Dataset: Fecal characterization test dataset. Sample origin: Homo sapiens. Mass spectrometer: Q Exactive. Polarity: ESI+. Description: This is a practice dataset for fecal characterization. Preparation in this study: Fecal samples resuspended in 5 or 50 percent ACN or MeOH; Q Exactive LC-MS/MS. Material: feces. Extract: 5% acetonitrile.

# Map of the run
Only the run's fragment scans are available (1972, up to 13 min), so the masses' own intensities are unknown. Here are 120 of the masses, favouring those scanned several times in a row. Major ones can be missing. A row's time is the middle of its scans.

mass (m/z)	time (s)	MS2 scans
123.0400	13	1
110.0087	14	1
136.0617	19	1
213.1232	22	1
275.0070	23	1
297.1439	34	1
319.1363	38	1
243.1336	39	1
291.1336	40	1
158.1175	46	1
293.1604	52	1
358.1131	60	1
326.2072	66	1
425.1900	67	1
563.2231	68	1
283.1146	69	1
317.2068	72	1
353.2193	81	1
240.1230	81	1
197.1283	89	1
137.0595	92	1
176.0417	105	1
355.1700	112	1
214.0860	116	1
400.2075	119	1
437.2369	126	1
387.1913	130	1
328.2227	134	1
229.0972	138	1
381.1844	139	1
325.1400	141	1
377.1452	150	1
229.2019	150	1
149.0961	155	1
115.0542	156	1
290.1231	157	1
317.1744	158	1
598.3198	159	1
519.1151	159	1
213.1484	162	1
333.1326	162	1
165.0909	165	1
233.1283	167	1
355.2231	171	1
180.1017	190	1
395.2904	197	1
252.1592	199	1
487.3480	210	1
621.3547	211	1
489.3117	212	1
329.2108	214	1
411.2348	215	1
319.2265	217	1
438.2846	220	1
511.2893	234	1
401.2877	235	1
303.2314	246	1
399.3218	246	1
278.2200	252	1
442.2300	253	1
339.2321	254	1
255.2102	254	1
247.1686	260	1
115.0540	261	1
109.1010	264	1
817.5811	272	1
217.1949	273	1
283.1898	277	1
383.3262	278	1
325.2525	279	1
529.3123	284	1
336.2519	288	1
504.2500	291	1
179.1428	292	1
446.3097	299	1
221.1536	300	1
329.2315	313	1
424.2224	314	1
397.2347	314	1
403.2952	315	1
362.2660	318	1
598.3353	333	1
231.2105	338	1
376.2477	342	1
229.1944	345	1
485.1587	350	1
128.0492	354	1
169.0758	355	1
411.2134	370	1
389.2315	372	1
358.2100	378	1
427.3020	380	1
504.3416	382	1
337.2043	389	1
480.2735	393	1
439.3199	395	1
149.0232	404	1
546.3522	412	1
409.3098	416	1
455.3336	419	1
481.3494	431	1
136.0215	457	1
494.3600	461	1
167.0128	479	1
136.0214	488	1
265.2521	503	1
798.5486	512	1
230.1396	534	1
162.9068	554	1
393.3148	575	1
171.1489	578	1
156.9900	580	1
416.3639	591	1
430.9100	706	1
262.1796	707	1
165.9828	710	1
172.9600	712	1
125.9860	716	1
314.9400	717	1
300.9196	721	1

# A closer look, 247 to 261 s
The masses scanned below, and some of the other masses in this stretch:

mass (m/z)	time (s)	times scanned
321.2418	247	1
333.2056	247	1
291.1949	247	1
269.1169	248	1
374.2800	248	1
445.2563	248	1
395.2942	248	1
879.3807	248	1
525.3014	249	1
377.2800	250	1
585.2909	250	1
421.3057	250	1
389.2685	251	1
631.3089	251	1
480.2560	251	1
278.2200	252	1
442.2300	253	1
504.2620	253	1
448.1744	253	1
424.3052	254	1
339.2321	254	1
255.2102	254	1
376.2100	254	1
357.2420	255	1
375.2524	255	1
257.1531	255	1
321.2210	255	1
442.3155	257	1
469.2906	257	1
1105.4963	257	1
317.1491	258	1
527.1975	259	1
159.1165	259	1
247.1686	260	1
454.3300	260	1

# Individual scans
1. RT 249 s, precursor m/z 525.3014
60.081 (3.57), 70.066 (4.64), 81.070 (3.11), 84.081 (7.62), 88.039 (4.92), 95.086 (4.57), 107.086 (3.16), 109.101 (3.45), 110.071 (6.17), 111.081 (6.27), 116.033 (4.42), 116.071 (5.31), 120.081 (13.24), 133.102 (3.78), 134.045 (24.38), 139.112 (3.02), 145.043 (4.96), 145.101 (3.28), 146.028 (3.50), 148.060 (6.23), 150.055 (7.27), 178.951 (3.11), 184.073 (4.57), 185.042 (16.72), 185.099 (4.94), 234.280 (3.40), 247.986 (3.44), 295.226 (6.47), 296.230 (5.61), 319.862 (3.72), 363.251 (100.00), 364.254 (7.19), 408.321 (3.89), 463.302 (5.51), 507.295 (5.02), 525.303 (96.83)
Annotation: Small ions: 120.081 C8H10N+, 116.071 C5H10NO2+, 111.081 C7H11O+, 110.071 C5H8N3+, 84.081 C5H10N+.

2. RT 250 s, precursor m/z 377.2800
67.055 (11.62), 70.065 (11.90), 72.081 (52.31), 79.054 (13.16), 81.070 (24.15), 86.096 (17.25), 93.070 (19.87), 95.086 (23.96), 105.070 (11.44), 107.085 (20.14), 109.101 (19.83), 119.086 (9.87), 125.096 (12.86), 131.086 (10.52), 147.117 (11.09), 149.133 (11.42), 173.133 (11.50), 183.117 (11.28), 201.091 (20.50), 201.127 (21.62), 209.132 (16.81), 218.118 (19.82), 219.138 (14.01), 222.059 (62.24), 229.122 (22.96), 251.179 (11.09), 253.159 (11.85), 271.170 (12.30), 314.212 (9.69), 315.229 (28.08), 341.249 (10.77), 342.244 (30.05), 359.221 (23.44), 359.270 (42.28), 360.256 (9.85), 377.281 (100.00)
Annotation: Best ion formula, uncertain: C22H37N2O3+. A better scan would help confirm this. Confidence 0.71.
Assigned peaks:
- 67.055 C5H7+
- 70.065 C4H8N+
- 72.081 C4H10N+
- 79.054 C6H7+
- 81.070 C6H9+
- 86.096 C5H12N+
- 93.070 C7H9+
- 95.086 C7H11+
- 105.070 C8H9+
- 107.085 C8H11+
- 109.101 C8H13+
- 119.086 C9H11+
- 125.096 C8H13O+
- 131.086 C10H11+
- 147.117 C11H15+
- 149.133 C11H17+
- 173.133 C13H17+
- 183.117 C14H15+
- 201.091 C13H13O2+
- 201.127 C14H17O+
- 218.118 C13H16NO2+
- 219.138 C14H19O2+
- 251.179 C19H23+
- 314.212 C20H28NO2+
- 342.244 C22H32NO2+ loss of H2O + NH3
- 359.270 C22H35N2O2+ loss of H2O
- 377.281 precursor

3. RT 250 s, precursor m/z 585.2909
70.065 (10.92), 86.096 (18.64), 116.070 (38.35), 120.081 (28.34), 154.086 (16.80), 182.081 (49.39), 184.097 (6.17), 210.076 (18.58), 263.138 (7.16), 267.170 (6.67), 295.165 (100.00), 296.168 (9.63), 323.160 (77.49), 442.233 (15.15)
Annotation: Likely formula C30H40N4O8 ([M+H]+, ion C30H41N4O8+). Confidence 0.77.
Assigned peaks:
- 70.065 C4H8N+
- 86.096 C5H12N+
- 116.070 C5H10NO2+
- 120.081 C8H10N+
- 154.086 C8H12NO2+
- 182.081 C9H12NO3+
- 184.097 C9H14NO3+
- 210.076 C10H12NO4+
- 263.138 C14H19N2O3+
- 267.170 C14H23N2O3+
- 295.165 C15H23N2O4+
- 323.160 C16H23N2O5+
- 442.233 C24H32N3O5+

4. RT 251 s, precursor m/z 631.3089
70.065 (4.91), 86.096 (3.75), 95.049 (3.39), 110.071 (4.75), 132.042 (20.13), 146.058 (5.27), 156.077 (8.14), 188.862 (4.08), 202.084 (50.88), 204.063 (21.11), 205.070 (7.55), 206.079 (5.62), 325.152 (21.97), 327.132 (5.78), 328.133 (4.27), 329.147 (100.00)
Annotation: Best ion formula, uncertain: C33H44N4NaO7+. Confidence 0.51.
Assigned peaks:
- 70.065 C4H8N+
- 110.071 C5H8N3+
- 132.042 C6H7NNaO+
- 146.058 C7H9NNaO+
- 156.077 C6H10N3O2+
- 202.084 C10H13NNaO2+
- 204.063 C9H11NNaO3+
- 327.132 C16H20N2NaO4+
- 328.133 C22H18NO2+
- 329.147 C16H22N2NaO4+
Candidates for C33H44N4O7 [M+Na]+, with the chance of each:
- 25% CCC1=C(C)C(Cc2[nH]c(Cc3[nH]c(CC4NC(=O)C(C)=C4CCO)c(C)c3CCC(=O)O)c(CCC(=O)O)c2C)NC1=O
- 75% none of these

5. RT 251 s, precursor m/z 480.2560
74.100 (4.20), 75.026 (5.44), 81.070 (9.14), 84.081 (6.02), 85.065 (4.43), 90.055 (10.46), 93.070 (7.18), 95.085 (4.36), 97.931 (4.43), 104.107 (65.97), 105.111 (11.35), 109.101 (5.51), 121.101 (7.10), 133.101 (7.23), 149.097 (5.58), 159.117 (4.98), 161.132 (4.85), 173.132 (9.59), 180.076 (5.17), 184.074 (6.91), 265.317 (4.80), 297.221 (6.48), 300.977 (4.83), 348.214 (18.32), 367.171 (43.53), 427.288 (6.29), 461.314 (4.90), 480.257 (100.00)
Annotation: Mass differences fit C5H8O4 to 348.214. Small ions: 173.132 C13H17+, 161.132 C12H17+, 159.117 C12H15+, 149.097 C10H13O+, 133.101 C10H13+, 121.101 C9H13+, 109.101 C8H13+, 104.107 C5H14NO+, 95.085 C7H11+, 93.070 C7H9+, 90.055 C3H8NO2+, 85.065 C5H9O+, 84.081 C5H10N+, 81.070 C6H9+. Often a marker: 104.107 (choline); isomers are possible. Formula candidates: C23H39NNaO8+, score 0.09.

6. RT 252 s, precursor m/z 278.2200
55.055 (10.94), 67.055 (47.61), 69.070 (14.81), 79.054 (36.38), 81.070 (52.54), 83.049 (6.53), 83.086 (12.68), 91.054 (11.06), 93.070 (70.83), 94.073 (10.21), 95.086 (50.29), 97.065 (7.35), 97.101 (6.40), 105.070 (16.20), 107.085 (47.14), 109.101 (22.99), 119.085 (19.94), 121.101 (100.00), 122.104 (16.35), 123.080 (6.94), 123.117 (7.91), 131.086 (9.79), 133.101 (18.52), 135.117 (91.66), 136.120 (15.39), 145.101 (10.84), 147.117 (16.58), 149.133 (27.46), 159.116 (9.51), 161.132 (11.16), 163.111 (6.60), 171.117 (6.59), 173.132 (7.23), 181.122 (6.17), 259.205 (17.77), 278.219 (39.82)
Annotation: Small ions: 123.117 C9H15+, 109.101 C8H13+, 97.101 C7H13+, 97.065 C6H9O+, 95.086 C7H11+, 83.086 C6H11+, 83.049 C5H7O+, 81.070 C6H9+, 69.070 C5H9+, 67.055 C5H7+, 55.055 C4H7+.

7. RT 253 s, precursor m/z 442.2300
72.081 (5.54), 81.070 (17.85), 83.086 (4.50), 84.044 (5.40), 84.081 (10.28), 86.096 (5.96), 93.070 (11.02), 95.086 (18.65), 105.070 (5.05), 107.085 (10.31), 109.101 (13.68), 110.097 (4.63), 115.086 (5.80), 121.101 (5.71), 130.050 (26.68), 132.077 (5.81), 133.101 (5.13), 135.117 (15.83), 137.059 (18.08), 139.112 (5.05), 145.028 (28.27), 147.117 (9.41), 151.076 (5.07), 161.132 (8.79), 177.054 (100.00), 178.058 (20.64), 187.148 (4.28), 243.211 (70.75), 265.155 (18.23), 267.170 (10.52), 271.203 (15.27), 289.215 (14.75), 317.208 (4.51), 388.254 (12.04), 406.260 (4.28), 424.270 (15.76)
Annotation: Best ion formula, uncertain: C19H32N5O7+. This spectrum alone may not be enough to confirm it. Confidence 0.52.
Assigned peaks:
- 72.081 C4H10N+
- 81.070 C6H9+
- 83.086 C6H11+
- 84.044 C4H6NO+
- 84.081 C5H10N+
- 86.096 C5H12N+
- 93.070 C7H9+
- 95.086 C7H11+
- 105.070 C8H9+
- 107.085 C8H11+
- 109.101 C8H13+
- 110.097 C7H12N+
- 115.086 C5H11N2O+
- 121.101 C9H13+
- 130.050 C5H8NO3+
- 132.077 C4H10N3O2+
- 133.101 C10H13+
- 135.117 C10H15+
- 137.059 C8H9O2+
- 139.112 C9H15O+
- 145.028 C9H5O2+
- 147.117 C11H15+
- 151.076 C9H11O2+
- 161.132 C12H17+
- 177.054 C10H9O3+
- 187.148 C14H19+
- 265.155 C14H21N2O3+
- 267.170 C14H23N2O3+
- 289.215 C17H27N3O+•
- 317.208 C15H29N2O5+

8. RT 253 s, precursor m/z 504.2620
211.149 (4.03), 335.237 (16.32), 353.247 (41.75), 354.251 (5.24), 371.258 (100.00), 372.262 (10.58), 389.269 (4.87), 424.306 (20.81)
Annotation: Best ion formula, uncertain: C24H42NO8S+.

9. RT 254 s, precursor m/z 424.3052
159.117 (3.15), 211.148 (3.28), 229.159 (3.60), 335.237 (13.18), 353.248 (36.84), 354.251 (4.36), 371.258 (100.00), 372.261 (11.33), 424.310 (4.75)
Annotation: [M+NH4]+ of C24H38O5; probably 3-Dehydrocholic acid, CC(CCC(=O)O)C1CCC2C3C(O)CC4CC(=O)CCC4(C)C3CC(O)C12C or a near isomer. Confidence 0.88. Likely class: Steroids and steroid derivatives.
Assigned peaks:
- 335.237 C24H31O+
- 353.248 C24H33O2+
- 371.258 C24H35O3+ loss of 2 H2O + NH3
- 424.310 precursor
Candidates for C24H38O5 [M+NH4]+, with the chance of each:
- 39% 3-Dehydrocholic acid, CC(CCC(=O)O)C1CCC2C3C(O)CC4CC(=O)CCC4(C)C3CC(O)C12C
- 61% none of these

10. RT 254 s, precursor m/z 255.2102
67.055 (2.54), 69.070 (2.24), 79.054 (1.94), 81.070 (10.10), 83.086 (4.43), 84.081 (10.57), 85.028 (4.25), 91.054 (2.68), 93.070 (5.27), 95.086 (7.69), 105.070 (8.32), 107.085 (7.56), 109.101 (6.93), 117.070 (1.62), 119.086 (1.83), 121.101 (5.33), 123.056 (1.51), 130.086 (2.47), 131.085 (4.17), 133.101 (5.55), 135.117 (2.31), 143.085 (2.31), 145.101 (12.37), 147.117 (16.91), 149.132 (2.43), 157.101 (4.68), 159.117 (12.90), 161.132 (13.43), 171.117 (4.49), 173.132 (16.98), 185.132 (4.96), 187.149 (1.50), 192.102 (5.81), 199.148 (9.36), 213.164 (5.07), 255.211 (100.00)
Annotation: Mass differences fit C3H6 to 213.164, C4H8 to 199.148. Small ions: 173.132 C13H17+, 171.117 C13H15+, 161.132 C12H17+, 159.117 C12H15+, 157.101 C12H13+, 149.132 C11H17+, 147.117 C11H15+, 145.101 C11H13+, 143.085 C11H11+, 135.117 C10H15+, 133.101 C10H13+, 131.085 C10H11+, 121.101 C9H13+, 119.086 C9H11+, 117.070 C9H9+, 109.101 C8H13+, 107.085 C8H11+, 105.070 C8H9+, 95.086 C7H11+, 93.070 C7H9+, 91.054 C7H7+, 83.086 C6H11+, 81.070 C6H9+, 79.054 C6H7+, 69.070 C5H9+, 67.055 C5H7+. Often a marker: 91.054 (benzyl or tropylium); isomers are possible.

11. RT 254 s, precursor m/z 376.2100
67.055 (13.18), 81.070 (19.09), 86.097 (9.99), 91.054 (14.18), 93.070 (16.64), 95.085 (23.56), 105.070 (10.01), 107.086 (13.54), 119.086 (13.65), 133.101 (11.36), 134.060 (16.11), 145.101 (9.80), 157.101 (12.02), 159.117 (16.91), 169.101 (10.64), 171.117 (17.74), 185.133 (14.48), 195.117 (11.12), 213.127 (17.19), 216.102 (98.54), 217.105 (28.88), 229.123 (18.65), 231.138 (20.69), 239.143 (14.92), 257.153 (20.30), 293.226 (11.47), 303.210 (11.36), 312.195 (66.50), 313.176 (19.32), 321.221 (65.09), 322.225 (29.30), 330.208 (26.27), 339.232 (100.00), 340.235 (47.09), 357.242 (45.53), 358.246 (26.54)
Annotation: Mass differences fit CH2O2 + H2O to 312.195. Small ions: 171.117 C13H15+, 169.101 C13H13+, 159.117 C12H15+, 157.101 C12H13+, 145.101 C11H13+, 133.101 C10H13+, 119.086 C9H11+, 107.086 C8H11+, 105.070 C8H9+, 95.085 C7H11+, 93.070 C7H9+, 91.054 C7H7+, 86.097 C5H12N+, 81.070 C6H9+, 67.055 C5H7+.

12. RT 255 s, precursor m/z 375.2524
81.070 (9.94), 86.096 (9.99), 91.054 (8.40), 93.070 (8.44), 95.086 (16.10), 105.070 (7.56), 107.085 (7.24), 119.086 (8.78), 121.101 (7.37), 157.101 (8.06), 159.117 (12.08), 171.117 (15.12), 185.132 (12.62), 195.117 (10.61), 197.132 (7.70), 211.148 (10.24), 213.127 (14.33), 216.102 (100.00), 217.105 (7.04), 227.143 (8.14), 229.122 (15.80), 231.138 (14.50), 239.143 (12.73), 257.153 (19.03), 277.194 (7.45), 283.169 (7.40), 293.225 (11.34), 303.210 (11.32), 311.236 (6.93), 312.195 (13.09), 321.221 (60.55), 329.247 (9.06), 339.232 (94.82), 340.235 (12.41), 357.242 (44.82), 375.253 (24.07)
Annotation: Composition C23H35O4+; not identified further. Confidence 1.00. Likely class: Steroids and steroid derivatives.
Assigned peaks:
- 81.070 C6H9+
- 91.054 C7H7+
- 93.070 C7H9+
- 95.086 C7H11+
- 105.070 C8H9+
- 107.085 C8H11+
- 119.086 C9H11+
- 121.101 C9H13+
- 157.101 C12H13+
- 159.117 C12H15+
- 171.117 C13H15+
- 185.132 C14H17+
- 195.117 C15H15+
- 197.132 C15H17+
- 211.148 C16H19+
- 213.127 C15H17O+
- 227.143 C16H19O+
- 229.122 C15H17O2+
- 231.138 C15H19O2+
- 257.153 C17H21O2+
- 277.194 C21H25+
- 293.225 C22H29+
- 303.210 C23H27+
- 311.236 C22H31O+ loss of CH2O2 + H2O
- 321.221 C23H29O+ loss of 3 H2O
- 329.247 C22H33O2+ loss of CH2O2
- 339.232 C23H31O2+ loss of 2 H2O
- 357.242 C23H33O3+ loss of H2O
- 375.253 precursor
Candidates, with the chance of each:
- 40% CC(CC(=O)O)C1CCC2C3C(=O)CC4CC(O)CCC4(C)C3CC(O)C12C as [M+H-H2O]+
- 7% CC12CCC(O)CC1CCC1C2CC(O)C2(C)C(C3=CC(=O)OC3)CCC12 as [M+H]+
- 4% Digitoxigenin, CC12CCC(O)CC1CCC1C2CCC2(C)C(C3=CC(=O)OC3)CCC12O as [M+H]+
- 3% CC12CCC(O)CC1CC(=O)C1C2CC(O)C2(C)C(CCCC(=O)O)CCC12 as [M+H-H2O]+
- 46% none of these

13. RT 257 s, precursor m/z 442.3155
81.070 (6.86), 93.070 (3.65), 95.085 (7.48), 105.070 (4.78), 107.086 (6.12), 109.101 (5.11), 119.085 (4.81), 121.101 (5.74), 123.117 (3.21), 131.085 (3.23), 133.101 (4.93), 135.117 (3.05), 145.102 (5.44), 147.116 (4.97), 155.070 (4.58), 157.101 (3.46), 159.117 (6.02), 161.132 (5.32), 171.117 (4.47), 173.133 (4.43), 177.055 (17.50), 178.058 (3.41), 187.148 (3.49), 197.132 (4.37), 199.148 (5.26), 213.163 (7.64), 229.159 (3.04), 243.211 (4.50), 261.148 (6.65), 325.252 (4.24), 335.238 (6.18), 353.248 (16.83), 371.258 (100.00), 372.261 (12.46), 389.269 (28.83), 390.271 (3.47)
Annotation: [M+NH4]+ of C24H40O6; a weak lead is alpha-Phocaecholic acid, CC(CC(O)C(=O)O)C1CCC2C3C(O)CC4CC(O)CCC4(C)C3CC(O)C12C or something close to it. Confidence 0.51. Likely class: Steroids and steroid derivatives.
Assigned peaks:
- 81.070 C6H9+
- 95.085 C7H11+
- 105.070 C8H9+
- 107.086 C8H11+
- 109.101 C8H13+
- 119.085 C9H11+
- 121.101 C9H13+
- 133.101 C10H13+
- 145.102 C11H13+
- 147.116 C11H15+
- 155.070 C8H11O3+
- 159.117 C12H15+
- 161.132 C12H17+
- 171.117 C13H15+
- 173.133 C13H17+
- 177.055 C10H9O3+
- 197.132 C15H17+
- 199.148 C15H19+
- 213.163 C16H21+
- 243.211 C18H27+
- 325.252 C23H33O+
- 353.248 C24H33O2+
- 371.258 C24H35O3+
- 389.269 C24H37O4+ loss of 2 H2O + NH3
Candidates for C24H40O6 [M+NH4]+, with the chance of each:
- 30% alpha-Phocaecholic acid, CC(CC(O)C(=O)O)C1CCC2C3C(O)CC4CC(O)CCC4(C)C3CC(O)C12C
- 11% CC(CC(O)C(=O)O)C1CC(O)C2C3C(O)CC4CC(O)CCC4(C)C3CCC12C
- 8% 1b,3a,7b-Trihydroxy-5b-cholanoic acid, CC12CCC3C(C(O)CC4CC(O)CC(O)C43C)C1CCC2C(O)CCCC(=O)O
- 4% CC(CCC(=O)O)C1CCC2C3C(O)CC4CC(O)CCC4(CO)C3CC(O)C12C
- 3% CC(CCC(=O)O)C1(O)CCC2C3C(O)CC4CC(O)CCC4(C)C3CC(O)C21C
- 44% none of these

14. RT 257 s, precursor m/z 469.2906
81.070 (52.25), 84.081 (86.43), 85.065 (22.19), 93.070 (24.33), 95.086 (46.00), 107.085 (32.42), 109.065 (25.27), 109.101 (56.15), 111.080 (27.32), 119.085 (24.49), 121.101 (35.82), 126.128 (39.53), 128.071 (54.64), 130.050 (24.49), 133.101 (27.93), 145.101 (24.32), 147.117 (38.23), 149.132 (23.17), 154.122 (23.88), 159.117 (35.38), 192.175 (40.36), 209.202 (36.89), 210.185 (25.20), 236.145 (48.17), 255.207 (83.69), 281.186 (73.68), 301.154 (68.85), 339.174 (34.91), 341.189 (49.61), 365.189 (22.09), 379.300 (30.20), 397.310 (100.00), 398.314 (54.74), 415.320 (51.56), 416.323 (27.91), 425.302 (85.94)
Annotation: Mass differences fit CO2 to 425.302. Small ions: 159.117 C12H15+, 154.122 C9H16NO+, 149.132 C11H17+, 147.117 C11H15+, 145.101 C11H13+, 133.101 C10H13+, 130.050 C5H8NO3+, 128.071 C6H10NO2+, 126.128 C8H16N+, 121.101 C9H13+, 119.085 C9H11+, 111.080 C7H11O+, 109.101 C8H13+, 109.065 C7H9O+, 107.085 C8H11+, 95.086 C7H11+, 93.070 C7H9+, 85.065 C5H9O+, 84.081 C5H10N+, 81.070 C6H9+. Often a marker: 84.081 (lysine or pipecolate immonium); isomers are possible.

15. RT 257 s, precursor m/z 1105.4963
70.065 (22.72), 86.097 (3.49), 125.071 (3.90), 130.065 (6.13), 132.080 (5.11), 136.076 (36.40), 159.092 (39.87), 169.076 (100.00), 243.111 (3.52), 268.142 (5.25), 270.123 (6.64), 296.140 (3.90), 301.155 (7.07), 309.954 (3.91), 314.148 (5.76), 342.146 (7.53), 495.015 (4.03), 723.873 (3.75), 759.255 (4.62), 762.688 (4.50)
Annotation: Small ions: 159.092 C10H11N2+, 136.076 C8H10NO+, 132.080 C9H10N+, 130.065 C9H8N+, 70.065 C4H8N+. Often a marker: 159.092 (tryptophan immonium), 136.076 (tyrosine immonium), 70.065 (proline immonium); isomers are possible.

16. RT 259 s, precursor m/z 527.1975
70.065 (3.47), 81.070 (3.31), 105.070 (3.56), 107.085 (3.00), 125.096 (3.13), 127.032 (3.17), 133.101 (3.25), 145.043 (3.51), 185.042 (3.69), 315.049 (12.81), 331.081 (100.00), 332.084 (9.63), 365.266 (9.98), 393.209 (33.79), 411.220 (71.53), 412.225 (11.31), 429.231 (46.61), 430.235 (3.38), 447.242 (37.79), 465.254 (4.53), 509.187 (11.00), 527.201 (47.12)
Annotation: Mass differences fit H2O to 509.187, SO3 to 447.242.

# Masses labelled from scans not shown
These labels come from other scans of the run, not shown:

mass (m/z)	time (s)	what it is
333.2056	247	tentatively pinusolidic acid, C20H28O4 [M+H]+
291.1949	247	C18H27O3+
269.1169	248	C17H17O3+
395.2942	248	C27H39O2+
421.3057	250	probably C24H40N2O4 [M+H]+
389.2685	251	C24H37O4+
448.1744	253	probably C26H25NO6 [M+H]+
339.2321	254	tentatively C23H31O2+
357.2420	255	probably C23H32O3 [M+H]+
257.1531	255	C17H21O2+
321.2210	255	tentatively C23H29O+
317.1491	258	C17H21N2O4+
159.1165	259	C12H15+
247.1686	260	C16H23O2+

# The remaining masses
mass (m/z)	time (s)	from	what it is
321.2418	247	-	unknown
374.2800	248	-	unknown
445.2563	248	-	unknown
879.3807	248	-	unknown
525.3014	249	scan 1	unknown
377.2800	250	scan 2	tentatively C22H37N2O3+
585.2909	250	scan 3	probably C30H40N4O8 [M+H]+
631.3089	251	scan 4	tentatively C33H44N4NaO7+
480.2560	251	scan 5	unknown
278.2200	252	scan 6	unknown
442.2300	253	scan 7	tentatively C19H32N5O7+
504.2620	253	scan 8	tentatively C24H42NO8S+
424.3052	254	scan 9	likely 3-Dehydrocholic acid or an isomer, C24H38O5 [M+NH4]+
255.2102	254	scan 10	unknown
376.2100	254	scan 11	unknown
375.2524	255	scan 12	C23H35O4+
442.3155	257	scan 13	tentatively alpha-Phocaecholic acid or an isomer, C24H40O6 [M+NH4]+
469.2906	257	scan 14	unknown
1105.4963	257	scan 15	unknown
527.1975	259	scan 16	unknown
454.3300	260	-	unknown